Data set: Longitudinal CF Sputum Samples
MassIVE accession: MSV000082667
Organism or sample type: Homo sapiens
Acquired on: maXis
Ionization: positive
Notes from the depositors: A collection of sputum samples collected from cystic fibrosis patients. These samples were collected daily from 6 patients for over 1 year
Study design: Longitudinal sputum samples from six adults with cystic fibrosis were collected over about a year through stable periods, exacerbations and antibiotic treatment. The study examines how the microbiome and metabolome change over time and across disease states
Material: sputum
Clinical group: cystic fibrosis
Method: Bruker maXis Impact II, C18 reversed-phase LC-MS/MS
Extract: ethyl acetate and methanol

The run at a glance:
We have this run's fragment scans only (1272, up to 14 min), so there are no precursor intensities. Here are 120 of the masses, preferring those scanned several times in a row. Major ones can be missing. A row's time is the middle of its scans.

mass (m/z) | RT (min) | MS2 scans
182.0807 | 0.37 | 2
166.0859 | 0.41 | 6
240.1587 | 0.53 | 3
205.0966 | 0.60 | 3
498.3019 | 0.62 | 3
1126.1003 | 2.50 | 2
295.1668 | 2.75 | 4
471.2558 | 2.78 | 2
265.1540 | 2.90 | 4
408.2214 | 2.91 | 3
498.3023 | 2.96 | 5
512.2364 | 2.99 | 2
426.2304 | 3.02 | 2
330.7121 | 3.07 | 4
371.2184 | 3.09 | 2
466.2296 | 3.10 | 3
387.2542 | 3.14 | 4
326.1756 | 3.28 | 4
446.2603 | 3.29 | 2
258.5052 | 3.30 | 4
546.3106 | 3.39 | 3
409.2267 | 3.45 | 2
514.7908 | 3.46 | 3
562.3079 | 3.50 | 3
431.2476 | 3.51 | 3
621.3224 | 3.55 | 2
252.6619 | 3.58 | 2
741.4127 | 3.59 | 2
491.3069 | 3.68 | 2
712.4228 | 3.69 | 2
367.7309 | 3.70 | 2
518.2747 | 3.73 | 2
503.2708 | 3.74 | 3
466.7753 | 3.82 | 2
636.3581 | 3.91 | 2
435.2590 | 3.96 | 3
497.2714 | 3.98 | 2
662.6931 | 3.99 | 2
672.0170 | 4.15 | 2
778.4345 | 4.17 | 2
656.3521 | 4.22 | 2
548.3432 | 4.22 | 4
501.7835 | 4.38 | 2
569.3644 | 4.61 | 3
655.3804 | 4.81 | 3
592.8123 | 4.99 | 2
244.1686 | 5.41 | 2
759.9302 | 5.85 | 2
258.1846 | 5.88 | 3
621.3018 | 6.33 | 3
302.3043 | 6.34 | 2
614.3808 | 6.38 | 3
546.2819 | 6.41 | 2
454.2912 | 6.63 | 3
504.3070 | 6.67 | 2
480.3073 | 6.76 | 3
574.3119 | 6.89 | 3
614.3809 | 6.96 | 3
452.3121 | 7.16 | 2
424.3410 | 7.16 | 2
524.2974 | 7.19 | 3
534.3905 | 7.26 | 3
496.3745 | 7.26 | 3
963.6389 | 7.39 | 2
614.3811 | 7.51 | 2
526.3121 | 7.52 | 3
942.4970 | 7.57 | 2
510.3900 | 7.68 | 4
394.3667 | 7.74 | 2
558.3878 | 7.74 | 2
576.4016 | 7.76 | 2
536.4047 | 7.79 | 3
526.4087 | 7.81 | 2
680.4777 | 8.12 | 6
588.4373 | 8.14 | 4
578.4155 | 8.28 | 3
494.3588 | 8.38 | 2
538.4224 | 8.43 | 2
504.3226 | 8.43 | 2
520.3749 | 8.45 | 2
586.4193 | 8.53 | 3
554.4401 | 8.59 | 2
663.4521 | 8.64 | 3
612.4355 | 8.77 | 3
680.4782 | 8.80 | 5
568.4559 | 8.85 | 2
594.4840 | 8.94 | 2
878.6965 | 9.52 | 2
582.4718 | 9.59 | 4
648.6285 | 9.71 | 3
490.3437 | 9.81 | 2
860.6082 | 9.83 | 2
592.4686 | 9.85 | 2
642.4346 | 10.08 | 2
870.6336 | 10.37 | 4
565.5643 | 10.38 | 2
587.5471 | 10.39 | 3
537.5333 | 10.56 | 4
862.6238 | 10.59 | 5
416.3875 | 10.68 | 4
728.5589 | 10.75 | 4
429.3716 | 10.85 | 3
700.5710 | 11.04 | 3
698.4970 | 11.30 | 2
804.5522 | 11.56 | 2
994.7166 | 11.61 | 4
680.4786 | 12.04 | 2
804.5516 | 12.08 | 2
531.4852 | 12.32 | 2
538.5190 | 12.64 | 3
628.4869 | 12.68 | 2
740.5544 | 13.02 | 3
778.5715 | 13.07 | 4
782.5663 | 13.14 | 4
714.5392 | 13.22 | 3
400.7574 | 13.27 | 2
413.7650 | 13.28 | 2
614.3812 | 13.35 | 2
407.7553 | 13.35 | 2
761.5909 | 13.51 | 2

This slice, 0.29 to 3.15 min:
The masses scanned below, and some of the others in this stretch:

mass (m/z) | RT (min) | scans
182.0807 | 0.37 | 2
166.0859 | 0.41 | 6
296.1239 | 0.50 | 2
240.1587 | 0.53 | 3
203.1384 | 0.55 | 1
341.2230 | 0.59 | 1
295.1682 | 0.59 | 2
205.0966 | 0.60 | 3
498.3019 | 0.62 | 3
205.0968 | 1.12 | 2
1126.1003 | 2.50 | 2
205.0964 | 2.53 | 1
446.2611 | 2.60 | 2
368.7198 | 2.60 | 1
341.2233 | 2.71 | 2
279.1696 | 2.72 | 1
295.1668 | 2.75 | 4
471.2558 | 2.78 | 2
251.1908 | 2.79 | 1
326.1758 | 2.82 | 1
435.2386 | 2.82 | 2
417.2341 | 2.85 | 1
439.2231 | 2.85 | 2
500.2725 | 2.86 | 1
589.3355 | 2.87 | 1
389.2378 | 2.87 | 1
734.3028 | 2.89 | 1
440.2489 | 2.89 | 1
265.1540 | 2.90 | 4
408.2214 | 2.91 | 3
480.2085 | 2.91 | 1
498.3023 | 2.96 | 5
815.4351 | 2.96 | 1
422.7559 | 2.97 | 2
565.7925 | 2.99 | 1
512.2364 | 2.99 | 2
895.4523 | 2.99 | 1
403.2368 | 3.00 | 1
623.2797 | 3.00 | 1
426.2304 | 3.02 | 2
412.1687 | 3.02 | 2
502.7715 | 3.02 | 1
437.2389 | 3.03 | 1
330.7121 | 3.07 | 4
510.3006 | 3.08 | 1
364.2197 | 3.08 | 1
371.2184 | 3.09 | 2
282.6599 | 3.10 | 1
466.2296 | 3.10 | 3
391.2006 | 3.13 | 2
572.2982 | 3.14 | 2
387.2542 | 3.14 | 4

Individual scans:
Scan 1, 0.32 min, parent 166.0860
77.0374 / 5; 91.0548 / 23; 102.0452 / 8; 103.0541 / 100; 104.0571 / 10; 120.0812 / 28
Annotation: [M+H]+ of C9H11NO2; best candidate, uncertain: Phenylalanine, NC(Cc1ccccc1)C(=O)O.
Peak assignments: 77.0374 = C6H5+ (C3H7NO2 lost); 91.0548 = C7H7+ (C2H5NO2 lost); 103.0541 = C8H7+ (CH5NO2 lost); 120.0812 = C8H10N+ (CH2O2 lost)
Possible structures for C9H11NO2 [M+H]+ (probability): Phenylalanine, NC(Cc1ccccc1)C(=O)O (0.68); not listed (0.32)

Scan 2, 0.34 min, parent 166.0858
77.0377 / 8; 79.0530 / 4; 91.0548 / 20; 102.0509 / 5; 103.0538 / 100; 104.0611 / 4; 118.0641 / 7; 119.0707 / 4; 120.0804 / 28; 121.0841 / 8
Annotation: [M+H]+ of C9H11NO2; best candidate, uncertain: Phenylalanine, NC(Cc1ccccc1)C(=O)O.
Peak assignments: 77.0377 = C6H5+ (C3H7NO2 lost); 91.0548 = C7H7+ (C2H5NO2 lost); 103.0538 = C8H7+ (CH5NO2 lost); 118.0641 = C8H8N+ (CH4O2 lost); 120.0804 = C8H10N+ (CH2O2 lost)
Possible structures for C9H11NO2 [M+H]+ (probability): Phenylalanine, NC(Cc1ccccc1)C(=O)O (0.68); not listed (0.32)

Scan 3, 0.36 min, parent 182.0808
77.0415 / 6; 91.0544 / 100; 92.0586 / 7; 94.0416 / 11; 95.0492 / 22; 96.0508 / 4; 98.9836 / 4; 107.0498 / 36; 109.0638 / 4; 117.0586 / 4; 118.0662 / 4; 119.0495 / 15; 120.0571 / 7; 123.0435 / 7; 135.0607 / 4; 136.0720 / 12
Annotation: Composition C9H12NO3+; not identified further. Likely class: Carboxylic acids and derivatives.
Peak assignments: 91.0544 = C7H7+ (C2H5NO3 lost); 94.0416 = C6H6O+•; 95.0492 = C6H7O+ (C3H5NO2 lost); 107.0498 = C7H7O+ (C2H5NO2 lost); 119.0495 = C8H7O+ (CH5NO2 lost); 123.0435 = C7H7O2+ (C2H5NO lost)

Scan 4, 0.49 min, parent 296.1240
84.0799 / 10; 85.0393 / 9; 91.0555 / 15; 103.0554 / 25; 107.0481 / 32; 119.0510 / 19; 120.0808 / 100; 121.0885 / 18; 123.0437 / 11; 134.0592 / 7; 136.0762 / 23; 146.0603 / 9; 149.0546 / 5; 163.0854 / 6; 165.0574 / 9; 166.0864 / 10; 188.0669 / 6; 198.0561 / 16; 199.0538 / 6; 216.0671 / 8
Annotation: Tentative composition C13H18N3O5+.
Peak assignments: 84.0799 = C5H10N+; 85.0393 = C3H5N2O+; 107.0481 = C7H7O+; 120.0808 = C8H10N+; 121.0885 = C8H11N+•; 123.0437 = C7H7O2+; 134.0592 = C8H8NO+; 136.0762 = C8H10NO+; 146.0603 = C9H8NO+; 149.0546 = C4H9N2O4+; 163.0854 = C9H11N2O+; 166.0864 = C9H12NO2+; 188.0669 = C6H10N3O4+
Possible structures for C13H17N3O5 [M+H]+ (probability): Asparaginyl-Tyrosine, NC(=O)CC(N)C(=O)NC(Cc1ccc(O)cc1)C(=O)O (0.24); not listed (0.76)

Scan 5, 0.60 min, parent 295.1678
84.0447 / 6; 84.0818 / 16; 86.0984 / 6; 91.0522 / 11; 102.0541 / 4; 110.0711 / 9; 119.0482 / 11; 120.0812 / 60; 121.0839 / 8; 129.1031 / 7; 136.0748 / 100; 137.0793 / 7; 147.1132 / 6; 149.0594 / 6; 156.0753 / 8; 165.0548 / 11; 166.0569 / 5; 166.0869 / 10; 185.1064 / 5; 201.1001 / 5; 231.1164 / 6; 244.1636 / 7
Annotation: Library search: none. Formula: undetermined. Fragments with one fitting formula: 110.0711 C5H8N3+, 84.0447 C4H6NO+.

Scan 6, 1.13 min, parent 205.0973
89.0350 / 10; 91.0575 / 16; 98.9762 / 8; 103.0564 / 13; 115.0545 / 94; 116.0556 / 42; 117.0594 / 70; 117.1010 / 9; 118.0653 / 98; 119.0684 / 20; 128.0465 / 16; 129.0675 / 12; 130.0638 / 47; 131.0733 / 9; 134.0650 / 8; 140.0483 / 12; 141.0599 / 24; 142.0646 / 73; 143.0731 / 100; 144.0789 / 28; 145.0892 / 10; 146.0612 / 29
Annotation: Tentative composition C11H13N2O2+. This scan alone may not settle the call.
Peak assignments: 89.0350 = C2H5N2O2+; 115.0545 = C9H7+ (C2H6N2O2 lost); 118.0653 = C8H8N+ (C3H5NO2 lost); 140.0483 = C10H6N+; 142.0646 = C10H8N+ (CH5NO2 lost); 143.0731 = C10H9N+•; 145.0892 = C10H11N+•
Possible structures for C11H12N2O2 [M+H]+ (probability): Tryptophan, NC(Cc1c[nH]c2ccccc12)C(=O)O (0.10); not listed (0.90)

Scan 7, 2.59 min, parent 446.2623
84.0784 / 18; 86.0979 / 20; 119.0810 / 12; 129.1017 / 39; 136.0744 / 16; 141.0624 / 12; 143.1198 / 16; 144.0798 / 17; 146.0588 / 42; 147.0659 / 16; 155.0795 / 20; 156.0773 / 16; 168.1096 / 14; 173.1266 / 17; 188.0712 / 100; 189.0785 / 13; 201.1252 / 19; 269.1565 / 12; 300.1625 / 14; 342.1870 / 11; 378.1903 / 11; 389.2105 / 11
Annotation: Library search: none. Formula: undetermined. Fragments with one fitting formula: 147.0659 C7H7N4+, 129.1017 C6H13N2O+, 119.0810 C4H11N2O2+.

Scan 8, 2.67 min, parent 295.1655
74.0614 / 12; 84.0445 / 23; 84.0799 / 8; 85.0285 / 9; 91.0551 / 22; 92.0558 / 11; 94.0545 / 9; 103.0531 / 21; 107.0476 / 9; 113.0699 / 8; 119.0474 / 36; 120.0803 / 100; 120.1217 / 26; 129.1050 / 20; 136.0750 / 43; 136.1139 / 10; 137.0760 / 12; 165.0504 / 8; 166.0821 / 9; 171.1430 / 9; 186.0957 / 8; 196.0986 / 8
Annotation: C15H23N2O4+; most likely C15H22N2O4 as [M+H]+. No structure assigned. This scan alone may not settle the call.
Peak assignments: 84.0445 = C4H6NO+; 84.0799 = C5H10N+; 85.0285 = C4H5O2+; 103.0531 = C8H7+; 113.0699 = C5H9N2O+; 120.0803 = C8H10N+; 136.0750 = C8H10NO+

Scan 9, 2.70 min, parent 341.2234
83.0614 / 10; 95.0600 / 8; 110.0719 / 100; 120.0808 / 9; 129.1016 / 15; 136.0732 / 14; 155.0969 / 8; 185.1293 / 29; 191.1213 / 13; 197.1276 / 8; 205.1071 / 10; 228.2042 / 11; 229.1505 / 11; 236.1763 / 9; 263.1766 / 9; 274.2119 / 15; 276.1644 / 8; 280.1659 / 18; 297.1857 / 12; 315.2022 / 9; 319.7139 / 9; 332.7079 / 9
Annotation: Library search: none. Formula: undetermined. Fragments with one fitting formula: 120.0808 C8H10N+, 95.0600 C5H7N2+.

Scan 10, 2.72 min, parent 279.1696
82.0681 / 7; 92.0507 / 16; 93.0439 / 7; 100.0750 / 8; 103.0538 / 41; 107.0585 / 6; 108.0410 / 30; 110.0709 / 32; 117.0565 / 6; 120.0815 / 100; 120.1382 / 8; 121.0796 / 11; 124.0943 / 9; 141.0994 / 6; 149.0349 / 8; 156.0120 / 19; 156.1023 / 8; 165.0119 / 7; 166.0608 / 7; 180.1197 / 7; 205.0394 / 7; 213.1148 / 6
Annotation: C15H23N2O3+; most likely C15H22N2O3 as [M+H]+. No structure assigned. Likely class: Carboxylic acids and derivatives.
Peak assignments: 93.0439 = C5H5N2+; 100.0750 = C5H10NO+; 103.0538 = C8H7+; 120.0815 = C8H10N+; 149.0349 = C7H5N2O2+; 156.1023 = C8H14NO2+

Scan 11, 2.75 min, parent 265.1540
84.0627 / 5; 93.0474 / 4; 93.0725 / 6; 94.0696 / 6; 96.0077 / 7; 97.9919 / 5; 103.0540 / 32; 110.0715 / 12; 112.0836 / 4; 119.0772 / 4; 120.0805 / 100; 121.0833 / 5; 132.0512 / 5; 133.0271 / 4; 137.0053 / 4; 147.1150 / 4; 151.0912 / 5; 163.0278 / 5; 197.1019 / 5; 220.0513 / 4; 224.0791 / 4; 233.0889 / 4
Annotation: C14H21N2O3+; most likely C14H20N2O3 as [M+H]+. No structure assigned. This scan alone may not settle the call.
Peak assignments: 96.0077 = C4H2NO2+; 103.0540 = C8H7+; 120.0805 = C8H10N+; 133.0271 = C8H5O2+

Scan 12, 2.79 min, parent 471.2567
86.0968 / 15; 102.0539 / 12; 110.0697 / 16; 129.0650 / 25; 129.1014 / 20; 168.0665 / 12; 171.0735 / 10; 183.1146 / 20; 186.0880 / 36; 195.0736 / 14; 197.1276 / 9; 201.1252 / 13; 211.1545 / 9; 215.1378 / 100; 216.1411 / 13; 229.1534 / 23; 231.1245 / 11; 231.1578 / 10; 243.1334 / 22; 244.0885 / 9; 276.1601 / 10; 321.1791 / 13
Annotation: Tentative composition C20H35N6O7+. This scan alone may not settle the call.
Peak assignments: 86.0968 = C5H12N+; 102.0539 = C4H8NO2+; 129.0650 = C5H9N2O2+; 129.1014 = C6H13N2O+; 197.1276 = C10H17N2O2+; 201.1252 = C12H15N3+•; 211.1545 = C10H19N4O+; 215.1378 = C10H19N2O3+; 229.1534 = C11H21N2O3+; 231.1578 = C12H23O4+; 243.1334 = C11H19N2O4+

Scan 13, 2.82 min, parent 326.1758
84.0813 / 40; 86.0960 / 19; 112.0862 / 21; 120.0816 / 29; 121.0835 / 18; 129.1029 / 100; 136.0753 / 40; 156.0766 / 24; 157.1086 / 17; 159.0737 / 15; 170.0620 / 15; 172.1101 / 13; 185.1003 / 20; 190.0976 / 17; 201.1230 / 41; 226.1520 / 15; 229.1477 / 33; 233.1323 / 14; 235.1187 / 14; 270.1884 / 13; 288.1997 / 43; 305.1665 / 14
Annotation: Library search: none. Formula: undetermined. Fragments with one fitting formula: 136.0753 C8H10NO+, 112.0862 C5H10N3+, 86.0960 C5H12N+, 84.0813 C5H10N+. Commonly read as 136.0753 (tyrosine immonium), 86.0960 (leucine or isoleucine immonium), 84.0813 (lysine or pipecolate immonium), though other structures fit.

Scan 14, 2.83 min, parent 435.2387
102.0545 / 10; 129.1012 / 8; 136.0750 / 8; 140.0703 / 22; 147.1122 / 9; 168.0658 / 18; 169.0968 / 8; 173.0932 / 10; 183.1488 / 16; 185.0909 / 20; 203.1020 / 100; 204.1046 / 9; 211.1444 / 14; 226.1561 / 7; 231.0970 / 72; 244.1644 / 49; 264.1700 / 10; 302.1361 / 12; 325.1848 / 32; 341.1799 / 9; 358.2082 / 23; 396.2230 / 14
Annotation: Reads as magnesium adduct ion (MgC15H38N3O8Na+).

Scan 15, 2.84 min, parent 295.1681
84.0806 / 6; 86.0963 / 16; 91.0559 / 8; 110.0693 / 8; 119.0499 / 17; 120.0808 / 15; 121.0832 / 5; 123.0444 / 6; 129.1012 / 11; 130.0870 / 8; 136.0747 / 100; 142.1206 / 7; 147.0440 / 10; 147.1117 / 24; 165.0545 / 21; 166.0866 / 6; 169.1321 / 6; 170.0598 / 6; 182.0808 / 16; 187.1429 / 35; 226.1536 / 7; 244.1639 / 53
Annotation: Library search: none. Formula: undetermined. Fragments with one fitting formula: 123.0444 C7H7O2+, 120.0808 C8H10N+, 86.0963 C5H12N+, 84.0806 C5H10N+. Commonly read as 86.0963 (leucine or isoleucine immonium), though other structures fit.

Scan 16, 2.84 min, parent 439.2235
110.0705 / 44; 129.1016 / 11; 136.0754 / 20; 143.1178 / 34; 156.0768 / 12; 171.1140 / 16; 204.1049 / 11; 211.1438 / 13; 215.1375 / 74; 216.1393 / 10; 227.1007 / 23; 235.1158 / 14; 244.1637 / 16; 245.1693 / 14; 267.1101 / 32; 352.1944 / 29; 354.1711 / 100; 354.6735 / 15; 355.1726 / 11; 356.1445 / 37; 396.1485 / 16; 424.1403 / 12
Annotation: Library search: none. Formula: undetermined. Fragments with one fitting formula: 143.1178 C7H15N2O+, 136.0754 C8H10NO+, 110.0705 C5H8N3+. Commonly read as 136.0754 (tyrosine immonium), 110.0705 (histidine immonium), though other structures fit.

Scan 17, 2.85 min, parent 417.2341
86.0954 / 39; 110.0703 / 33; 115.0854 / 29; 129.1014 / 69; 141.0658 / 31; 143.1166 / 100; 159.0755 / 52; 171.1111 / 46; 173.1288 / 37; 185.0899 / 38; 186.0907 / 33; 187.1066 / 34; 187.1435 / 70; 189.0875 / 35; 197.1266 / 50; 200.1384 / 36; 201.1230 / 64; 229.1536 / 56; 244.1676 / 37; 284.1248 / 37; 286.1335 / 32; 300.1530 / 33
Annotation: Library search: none. Formula: undetermined. Fragments with one fitting formula: 159.0755 C6H11N2O3+, 141.0658 C6H9N2O2+.

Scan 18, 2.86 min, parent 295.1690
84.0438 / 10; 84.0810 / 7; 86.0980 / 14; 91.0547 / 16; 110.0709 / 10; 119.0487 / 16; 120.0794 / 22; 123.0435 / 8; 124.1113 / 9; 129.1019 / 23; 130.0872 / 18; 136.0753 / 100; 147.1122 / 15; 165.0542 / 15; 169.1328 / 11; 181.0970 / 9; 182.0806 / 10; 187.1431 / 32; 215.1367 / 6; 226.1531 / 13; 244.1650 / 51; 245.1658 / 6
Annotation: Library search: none. Formula: undetermined. Fragments with one fitting formula: 147.1122 C6H15N2O2+, 129.1019 C6H13N2O+, 124.1113 C8H14N+, 123.0435 C7H7O2+, 110.0709 C5H8N3+, 91.0547 C7H7+, 84.0810 C5H10N+, 84.0438 C4H6NO+. Commonly read as 91.0547 (benzyl or tropylium), though other structures fit.

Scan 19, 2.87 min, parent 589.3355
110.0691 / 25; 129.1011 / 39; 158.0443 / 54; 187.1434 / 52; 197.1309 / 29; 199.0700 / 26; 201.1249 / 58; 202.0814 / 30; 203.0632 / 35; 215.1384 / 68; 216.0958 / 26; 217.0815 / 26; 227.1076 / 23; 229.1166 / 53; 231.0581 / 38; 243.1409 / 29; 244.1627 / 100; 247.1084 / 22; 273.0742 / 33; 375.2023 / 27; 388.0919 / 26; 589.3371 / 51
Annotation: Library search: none. Formula: undetermined.

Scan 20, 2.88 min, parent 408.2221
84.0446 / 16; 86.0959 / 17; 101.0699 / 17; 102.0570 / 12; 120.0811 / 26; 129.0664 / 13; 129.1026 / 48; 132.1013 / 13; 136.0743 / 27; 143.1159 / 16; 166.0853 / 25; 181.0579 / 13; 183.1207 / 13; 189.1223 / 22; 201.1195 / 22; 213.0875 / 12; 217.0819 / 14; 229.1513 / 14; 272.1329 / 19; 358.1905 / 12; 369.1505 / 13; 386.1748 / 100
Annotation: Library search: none. Formula: undetermined. Fragments with one fitting formula: 132.1013 C6H14NO2+, 129.1026 C6H13N2O+, 120.0811 C8H10N+, 86.0959 C5H12N+, 84.0446 C4H6NO+. Commonly read as 120.0811 (phenylalanine immonium), 86.0959 (leucine or isoleucine immonium), 84.0446 (glutamate or glutamine fragment), though other structures fit.

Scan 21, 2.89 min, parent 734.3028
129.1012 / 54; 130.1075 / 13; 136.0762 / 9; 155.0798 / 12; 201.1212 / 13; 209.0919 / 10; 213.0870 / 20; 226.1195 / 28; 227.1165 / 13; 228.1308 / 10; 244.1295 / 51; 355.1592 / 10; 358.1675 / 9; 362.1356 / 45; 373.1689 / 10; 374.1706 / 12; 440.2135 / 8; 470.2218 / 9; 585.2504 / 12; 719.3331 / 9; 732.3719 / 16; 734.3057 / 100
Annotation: Level 4: C35H40FN9O8 | [M+H]+.
Peak assignments: 129.1012 = C6H13N2O+; 155.0798 = C5H9N5O+•; 226.1195 = C7H17FN3O4+; 734.3057 = C35H41FN9O8+ (precursor)

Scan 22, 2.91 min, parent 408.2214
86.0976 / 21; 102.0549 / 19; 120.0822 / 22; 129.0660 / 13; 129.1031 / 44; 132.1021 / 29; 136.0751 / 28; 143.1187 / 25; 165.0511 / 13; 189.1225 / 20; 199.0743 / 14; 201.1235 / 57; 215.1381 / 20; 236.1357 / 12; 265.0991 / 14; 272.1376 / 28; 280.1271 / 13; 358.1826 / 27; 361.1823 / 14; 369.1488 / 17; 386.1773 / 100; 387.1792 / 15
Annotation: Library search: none. Formula: undetermined. Fragments with one fitting formula: 136.0751 C8H10NO+, 132.1021 C6H14NO2+, 129.0660 C5H9N2O2+, 102.0549 C4H8NO2+. Commonly read as 136.0751 (tyrosine immonium), though other structures fit.

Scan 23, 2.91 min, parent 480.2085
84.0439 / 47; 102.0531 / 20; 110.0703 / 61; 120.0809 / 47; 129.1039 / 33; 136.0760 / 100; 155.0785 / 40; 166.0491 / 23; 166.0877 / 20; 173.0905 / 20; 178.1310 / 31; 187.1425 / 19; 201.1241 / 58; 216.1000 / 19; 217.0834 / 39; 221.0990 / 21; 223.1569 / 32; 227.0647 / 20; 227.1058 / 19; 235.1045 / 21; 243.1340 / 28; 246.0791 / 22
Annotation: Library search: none. Formula: undetermined. Fragments with one fitting formula: 136.0760 C8H10NO+, 120.0809 C8H10N+, 84.0439 C4H6NO+. Commonly read as 136.0760 (tyrosine immonium), 120.0809 (phenylalanine immonium), 84.0439 (glutamate or glutamine fragment), though other structures fit.

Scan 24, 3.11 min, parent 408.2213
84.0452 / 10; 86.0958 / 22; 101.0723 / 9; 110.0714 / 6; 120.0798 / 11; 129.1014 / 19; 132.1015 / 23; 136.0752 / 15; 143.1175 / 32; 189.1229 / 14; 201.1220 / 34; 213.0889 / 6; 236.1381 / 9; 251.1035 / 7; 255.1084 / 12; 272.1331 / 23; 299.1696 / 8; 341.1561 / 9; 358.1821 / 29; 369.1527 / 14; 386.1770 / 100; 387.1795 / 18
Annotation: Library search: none. Formula: undetermined. Fragments with one fitting formula: 143.1175 C7H15N2O+, 136.0752 C8H10NO+, 132.1015 C6H14NO2+, 86.0958 C5H12N+. Commonly read as 86.0958 (leucine or isoleucine immonium), though other structures fit.

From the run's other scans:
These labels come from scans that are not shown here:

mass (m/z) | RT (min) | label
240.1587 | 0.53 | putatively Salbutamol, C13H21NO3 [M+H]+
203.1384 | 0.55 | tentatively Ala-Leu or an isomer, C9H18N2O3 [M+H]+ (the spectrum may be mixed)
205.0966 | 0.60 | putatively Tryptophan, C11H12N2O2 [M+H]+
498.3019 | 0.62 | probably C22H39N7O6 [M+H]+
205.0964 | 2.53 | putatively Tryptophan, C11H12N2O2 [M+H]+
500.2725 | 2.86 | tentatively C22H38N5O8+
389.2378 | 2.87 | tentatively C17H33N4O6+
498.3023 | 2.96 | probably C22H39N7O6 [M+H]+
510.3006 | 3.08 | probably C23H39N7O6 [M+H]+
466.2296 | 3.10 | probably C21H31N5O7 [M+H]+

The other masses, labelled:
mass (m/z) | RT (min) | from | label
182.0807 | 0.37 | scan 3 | C9H12NO3+
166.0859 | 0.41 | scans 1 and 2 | tentatively Phenylalanine, C9H11NO2 [M+H]+
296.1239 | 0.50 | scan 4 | tentatively C13H18N3O5+
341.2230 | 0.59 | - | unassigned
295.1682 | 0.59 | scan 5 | unassigned
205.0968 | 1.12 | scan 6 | tentatively C11H13N2O2+
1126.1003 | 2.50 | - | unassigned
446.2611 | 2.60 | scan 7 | unassigned
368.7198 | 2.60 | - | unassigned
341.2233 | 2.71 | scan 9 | unassigned
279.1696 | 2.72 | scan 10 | probably C15H22N2O3 [M+H]+
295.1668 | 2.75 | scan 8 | probably C15H22N2O4 [M+H]+
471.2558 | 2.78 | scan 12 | tentatively C20H35N6O7+
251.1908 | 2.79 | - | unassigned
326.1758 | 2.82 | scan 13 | unassigned
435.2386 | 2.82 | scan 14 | probably a magnesium adduct ion
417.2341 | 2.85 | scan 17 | unassigned
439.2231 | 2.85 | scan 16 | unassigned
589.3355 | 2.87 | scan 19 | unassigned
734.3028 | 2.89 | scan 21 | probably C35H40FN9O8 [M+H]+
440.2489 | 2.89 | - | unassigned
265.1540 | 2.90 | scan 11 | probably C14H20N2O3 [M+H]+
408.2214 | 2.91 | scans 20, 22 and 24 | unassigned
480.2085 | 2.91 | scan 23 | unassigned
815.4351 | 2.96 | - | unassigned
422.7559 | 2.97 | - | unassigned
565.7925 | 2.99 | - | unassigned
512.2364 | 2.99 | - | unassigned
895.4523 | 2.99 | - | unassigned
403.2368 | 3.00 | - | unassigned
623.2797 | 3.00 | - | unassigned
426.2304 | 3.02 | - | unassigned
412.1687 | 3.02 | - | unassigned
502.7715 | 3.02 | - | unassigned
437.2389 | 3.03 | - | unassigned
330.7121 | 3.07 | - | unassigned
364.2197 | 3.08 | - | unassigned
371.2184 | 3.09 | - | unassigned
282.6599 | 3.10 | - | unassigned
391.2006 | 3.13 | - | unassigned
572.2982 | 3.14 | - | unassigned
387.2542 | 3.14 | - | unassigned